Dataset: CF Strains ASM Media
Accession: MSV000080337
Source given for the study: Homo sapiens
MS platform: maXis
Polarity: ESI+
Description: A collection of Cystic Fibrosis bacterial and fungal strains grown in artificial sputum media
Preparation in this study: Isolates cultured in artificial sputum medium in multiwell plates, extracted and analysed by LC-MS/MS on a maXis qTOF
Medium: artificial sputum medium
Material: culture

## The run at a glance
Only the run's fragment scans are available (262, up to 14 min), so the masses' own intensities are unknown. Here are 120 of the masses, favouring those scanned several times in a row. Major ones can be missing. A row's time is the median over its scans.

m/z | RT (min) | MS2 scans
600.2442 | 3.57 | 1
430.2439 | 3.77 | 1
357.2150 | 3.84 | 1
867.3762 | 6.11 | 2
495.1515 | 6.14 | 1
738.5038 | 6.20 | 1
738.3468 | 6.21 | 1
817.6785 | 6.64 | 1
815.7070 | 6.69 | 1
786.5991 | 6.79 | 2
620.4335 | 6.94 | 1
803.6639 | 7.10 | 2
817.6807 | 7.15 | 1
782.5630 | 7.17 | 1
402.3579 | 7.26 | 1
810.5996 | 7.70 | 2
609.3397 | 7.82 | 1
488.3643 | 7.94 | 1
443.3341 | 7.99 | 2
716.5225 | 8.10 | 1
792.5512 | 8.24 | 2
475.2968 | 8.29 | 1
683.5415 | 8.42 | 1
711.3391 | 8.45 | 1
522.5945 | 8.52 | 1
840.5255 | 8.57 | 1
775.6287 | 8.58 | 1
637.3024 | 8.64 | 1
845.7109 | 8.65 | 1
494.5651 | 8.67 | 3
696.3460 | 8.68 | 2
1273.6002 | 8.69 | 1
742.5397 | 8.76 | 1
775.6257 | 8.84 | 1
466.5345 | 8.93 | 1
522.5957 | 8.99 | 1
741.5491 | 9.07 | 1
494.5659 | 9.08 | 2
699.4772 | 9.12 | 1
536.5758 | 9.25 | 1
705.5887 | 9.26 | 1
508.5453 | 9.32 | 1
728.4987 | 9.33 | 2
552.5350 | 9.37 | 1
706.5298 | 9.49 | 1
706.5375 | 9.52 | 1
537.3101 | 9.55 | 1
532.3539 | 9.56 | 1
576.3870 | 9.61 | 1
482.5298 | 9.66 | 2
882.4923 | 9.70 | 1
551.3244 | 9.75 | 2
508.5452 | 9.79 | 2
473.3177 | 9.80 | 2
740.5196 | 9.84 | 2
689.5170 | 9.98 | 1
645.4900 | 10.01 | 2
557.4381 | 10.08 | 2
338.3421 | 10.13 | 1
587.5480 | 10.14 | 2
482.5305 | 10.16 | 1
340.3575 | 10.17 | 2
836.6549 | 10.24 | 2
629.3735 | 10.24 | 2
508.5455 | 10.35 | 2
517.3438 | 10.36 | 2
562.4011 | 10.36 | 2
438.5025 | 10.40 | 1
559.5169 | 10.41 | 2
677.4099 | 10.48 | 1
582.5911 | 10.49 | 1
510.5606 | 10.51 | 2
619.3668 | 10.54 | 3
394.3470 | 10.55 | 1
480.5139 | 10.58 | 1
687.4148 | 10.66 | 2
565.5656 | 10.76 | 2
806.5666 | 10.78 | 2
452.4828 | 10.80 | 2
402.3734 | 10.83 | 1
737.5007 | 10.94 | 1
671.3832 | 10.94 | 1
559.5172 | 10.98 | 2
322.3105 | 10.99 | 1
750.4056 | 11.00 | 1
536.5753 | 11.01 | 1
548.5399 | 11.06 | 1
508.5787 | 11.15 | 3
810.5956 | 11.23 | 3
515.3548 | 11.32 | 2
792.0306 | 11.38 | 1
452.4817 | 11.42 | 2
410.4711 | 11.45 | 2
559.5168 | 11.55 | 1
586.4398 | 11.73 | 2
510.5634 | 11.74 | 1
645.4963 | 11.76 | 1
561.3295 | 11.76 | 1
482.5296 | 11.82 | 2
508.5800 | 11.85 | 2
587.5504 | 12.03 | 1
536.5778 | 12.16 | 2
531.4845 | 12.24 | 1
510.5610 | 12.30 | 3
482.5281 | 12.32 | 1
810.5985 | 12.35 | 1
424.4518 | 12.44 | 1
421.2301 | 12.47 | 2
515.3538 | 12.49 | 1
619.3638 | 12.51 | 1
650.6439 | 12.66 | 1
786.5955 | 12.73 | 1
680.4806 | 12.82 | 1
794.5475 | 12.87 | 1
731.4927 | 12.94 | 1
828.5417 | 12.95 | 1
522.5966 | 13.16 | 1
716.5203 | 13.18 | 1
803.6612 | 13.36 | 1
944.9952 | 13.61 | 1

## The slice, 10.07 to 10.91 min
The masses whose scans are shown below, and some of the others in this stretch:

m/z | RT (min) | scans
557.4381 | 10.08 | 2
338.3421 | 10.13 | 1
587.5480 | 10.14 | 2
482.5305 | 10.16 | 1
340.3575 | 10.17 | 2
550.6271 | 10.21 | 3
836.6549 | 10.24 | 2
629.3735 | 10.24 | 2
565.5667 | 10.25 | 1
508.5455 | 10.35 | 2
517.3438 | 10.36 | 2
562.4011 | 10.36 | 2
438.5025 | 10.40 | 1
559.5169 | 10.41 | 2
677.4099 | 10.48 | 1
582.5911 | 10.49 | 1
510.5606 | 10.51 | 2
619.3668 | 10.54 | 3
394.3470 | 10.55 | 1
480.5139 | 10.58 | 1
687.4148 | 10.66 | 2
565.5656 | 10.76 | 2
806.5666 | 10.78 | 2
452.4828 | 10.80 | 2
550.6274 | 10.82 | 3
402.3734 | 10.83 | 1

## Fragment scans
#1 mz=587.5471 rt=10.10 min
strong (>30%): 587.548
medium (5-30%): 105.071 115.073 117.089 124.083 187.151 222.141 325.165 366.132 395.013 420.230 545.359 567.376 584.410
Best ion formula, uncertain: C36H72N2NaO2+. This ion alone may not settle the call.

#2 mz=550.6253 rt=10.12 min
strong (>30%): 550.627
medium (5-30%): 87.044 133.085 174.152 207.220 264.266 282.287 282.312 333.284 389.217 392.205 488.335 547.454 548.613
Best ion formula, uncertain: C38H80N+. This scan alone may not settle the call. Some main peaks are unassigned, so the spectrum may be mixed.

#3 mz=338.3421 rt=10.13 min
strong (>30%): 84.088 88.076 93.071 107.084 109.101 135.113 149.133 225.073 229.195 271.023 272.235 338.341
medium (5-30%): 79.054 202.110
Best ion formula, uncertain: C22H44NO+. This scan alone may not settle the call.
Peak formulas, by exact mass: m/z 338.341 C22H44NO+ precursor; m/z 149.133 C11H17+; m/z 109.101 C8H13+; m/z 107.084 C8H11+; m/z 93.071 C7H9+; m/z 88.076 C4H10NO+; m/z 79.054 C6H7+

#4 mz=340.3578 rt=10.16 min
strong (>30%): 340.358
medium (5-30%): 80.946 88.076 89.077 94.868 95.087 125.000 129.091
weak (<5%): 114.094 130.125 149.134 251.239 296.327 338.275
Best ion formula, uncertain: C22H46NO+.

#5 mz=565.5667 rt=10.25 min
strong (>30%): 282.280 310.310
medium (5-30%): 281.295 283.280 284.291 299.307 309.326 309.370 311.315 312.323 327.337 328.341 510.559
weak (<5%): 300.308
Likely N-[2-(hexadecanoylamino)ethyl]octadecanamide, CCCCCCCCCCCCCCCCCC(=O)NCCNC(=O)CCCCCCCCCCCCCCC or a close isomer (C36H72N2O2, [M+H]+).
Peak formulas, by exact mass: m/z 510.559 C34H72NO+ (C2HNO lost); m/z 327.337 C20H43N2O+; m/z 310.310 C20H40NO+; m/z 309.326 C20H41N2+; m/z 299.307 C18H39N2O+; m/z 282.280 C18H36NO+; m/z 281.295 C18H37N2+

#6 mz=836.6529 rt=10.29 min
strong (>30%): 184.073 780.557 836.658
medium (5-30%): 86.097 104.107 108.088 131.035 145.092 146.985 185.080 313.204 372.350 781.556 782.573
Best ion formula, uncertain: C49H91NO7P+.
Peak formulas, by exact mass: m/z 836.658 C49H91NO7P+ precursor; m/z 185.080 C9H13O4+; m/z 184.073 C5H15NO4P+; m/z 146.985 C4H4O4P+; m/z 131.035 C5H7O4+; m/z 104.107 C5H14NO+; m/z 86.097 C5H12N+

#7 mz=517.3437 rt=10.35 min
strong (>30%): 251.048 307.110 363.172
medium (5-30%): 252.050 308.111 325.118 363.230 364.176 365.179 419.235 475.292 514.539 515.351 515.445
Best ion formula, uncertain: C31H50O4P+. This ion alone may not settle the call.
Peak formulas, by exact mass: m/z 419.235 C24H36O4P+ (C7H14 lost); m/z 363.172 C20H28O4P+ (C11H22 lost); m/z 307.110 C16H20O4P+

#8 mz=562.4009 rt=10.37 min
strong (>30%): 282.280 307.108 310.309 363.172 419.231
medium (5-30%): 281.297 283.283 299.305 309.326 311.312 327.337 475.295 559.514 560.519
Best ion formula, uncertain: C33H57NO4P+.
Peak formulas, by exact mass: m/z 475.295 C28H44O4P+ (C5H13N lost); m/z 363.172 C20H28O4P+ (C13H29N lost); m/z 310.309 C20H40NO+; m/z 307.108 C16H20O4P+; m/z 282.280 C18H36NO+
Chance of each structure for C33H53O4P [M+NH4]+: bis(2,4-ditert-butylphenyl) pentyl phosphate, CCCCCOP(=O)(Oc1ccc(C(C)(C)C)cc1C(C)(C)C)Oc1ccc(C(C)(C)C)cc1C(C)(C)C (0.12); something else (0.88)

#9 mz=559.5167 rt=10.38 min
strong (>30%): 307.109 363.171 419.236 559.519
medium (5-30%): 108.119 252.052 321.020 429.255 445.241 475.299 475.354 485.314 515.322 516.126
Best ion formula, uncertain: C34H68N2NaO2+. This ion alone may not settle the call. Some main peaks are unassigned, so the spectrum may be mixed.

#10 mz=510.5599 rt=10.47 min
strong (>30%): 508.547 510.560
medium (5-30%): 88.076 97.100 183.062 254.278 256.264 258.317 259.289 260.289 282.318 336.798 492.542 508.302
Best ion formula, uncertain: C34H72NO+.

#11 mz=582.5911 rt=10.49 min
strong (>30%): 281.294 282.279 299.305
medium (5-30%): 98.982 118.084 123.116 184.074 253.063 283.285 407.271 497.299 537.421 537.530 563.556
Best ion formula, uncertain: C36H76N3O2+. This ion alone may not settle the call.

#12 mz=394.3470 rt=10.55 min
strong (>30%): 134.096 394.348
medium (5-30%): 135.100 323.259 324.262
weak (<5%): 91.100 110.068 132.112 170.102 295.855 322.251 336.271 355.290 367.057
C28H44N+; most likely C28H43N as [M+H]+. No structure assigned. This scan alone may not settle the call.
Peak formulas, by exact mass: m/z 394.348 C28H44N+ precursor; m/z 336.271 C24H34N+ (C4H10 lost); m/z 322.251 C23H32N+ (C5H12 lost); m/z 134.096 C9H12N+

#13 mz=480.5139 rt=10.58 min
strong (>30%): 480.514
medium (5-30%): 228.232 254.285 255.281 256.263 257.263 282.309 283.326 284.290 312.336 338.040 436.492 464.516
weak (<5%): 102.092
Best ion formula, uncertain: C32H66NO+.

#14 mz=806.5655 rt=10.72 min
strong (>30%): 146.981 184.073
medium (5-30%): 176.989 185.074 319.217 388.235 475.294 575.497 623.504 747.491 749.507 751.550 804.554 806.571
A weak lead: PC 38:6, C46H80NO8P, [M+H]+.
Peak formulas, by exact mass: m/z 806.571 C46H81NO8P+ precursor; m/z 749.507 C43H74O8P+ (C3H7N lost); m/z 747.491 C43H72O8P+ (C3H9N lost); m/z 184.073 C5H15NO4P+

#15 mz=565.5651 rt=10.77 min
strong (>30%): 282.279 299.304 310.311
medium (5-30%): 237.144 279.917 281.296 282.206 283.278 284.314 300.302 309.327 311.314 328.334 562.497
Tentatively N-[2-(hexadecanoylamino)ethyl]octadecanamide, CCCCCCCCCCCCCCCCCC(=O)NCCNC(=O)CCCCCCCCCCCCCCC or a related isomer (C36H72N2O2, [M+H]+). This scan alone may not settle the call.
Peak formulas, by exact mass: m/z 310.311 C20H40NO+; m/z 309.327 C20H41N2+; m/z 299.304 C18H39N2O+; m/z 282.279 C18H36NO+; m/z 281.296 C18H37N2+

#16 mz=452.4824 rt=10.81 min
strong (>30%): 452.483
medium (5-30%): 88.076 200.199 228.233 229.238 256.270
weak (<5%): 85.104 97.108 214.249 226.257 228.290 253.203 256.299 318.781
Best ion formula, uncertain: C30H62NO+. This scan alone may not settle the call.

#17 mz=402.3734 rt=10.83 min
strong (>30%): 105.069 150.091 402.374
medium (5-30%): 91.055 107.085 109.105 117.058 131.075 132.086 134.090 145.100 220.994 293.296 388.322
Best ion formula, uncertain: C27H48NO+.
Peak formulas, by exact mass: m/z 402.374 C27H48NO+ precursor; m/z 150.091 C9H12NO+; m/z 107.085 C8H11+; m/z 105.069 C8H9+; m/z 91.055 C7H7+

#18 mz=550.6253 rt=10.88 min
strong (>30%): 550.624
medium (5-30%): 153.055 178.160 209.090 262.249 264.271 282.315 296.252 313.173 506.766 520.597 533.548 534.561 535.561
Best ion formula, uncertain: C38H80N+. This scan alone may not settle the call.

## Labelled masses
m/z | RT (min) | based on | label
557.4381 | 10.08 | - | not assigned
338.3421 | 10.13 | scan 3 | tentatively C22H44NO+
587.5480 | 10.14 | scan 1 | tentatively C36H72N2NaO2+
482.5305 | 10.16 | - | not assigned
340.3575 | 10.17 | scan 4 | tentatively C22H46NO+
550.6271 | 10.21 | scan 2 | tentatively C38H80N+ (the spectrum may be mixed)
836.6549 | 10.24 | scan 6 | tentatively C49H91NO7P+
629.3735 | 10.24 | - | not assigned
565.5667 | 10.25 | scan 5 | likely N-[2-(hexadecanoylamino)ethyl]octadecanamide or an isomer, C36H72N2O2 [M+H]+, usually a lab contaminant
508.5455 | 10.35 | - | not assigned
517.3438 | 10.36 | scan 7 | tentatively C31H50O4P+
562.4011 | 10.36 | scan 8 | tentatively C33H57NO4P+
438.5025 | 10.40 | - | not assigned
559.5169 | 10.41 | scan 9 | tentatively C34H68N2NaO2+ (the spectrum may be mixed)
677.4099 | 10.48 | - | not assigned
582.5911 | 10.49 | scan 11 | tentatively C36H76N3O2+
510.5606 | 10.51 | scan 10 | tentatively C34H72NO+
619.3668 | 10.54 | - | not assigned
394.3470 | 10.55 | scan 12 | probably C28H43N [M+H]+
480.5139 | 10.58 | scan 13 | tentatively C32H66NO+
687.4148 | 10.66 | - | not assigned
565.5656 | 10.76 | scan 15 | tentatively N-[2-(hexadecanoylamino)ethyl]octadecanamide or an isomer, C36H72N2O2 [M+H]+, usually a lab contaminant
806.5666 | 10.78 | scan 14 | tentatively PC 38:6, C46H80NO8P [M+H]+
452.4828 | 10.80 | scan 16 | tentatively C30H62NO+
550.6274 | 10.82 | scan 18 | tentatively C38H80N+
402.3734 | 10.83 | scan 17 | tentatively C27H48NO+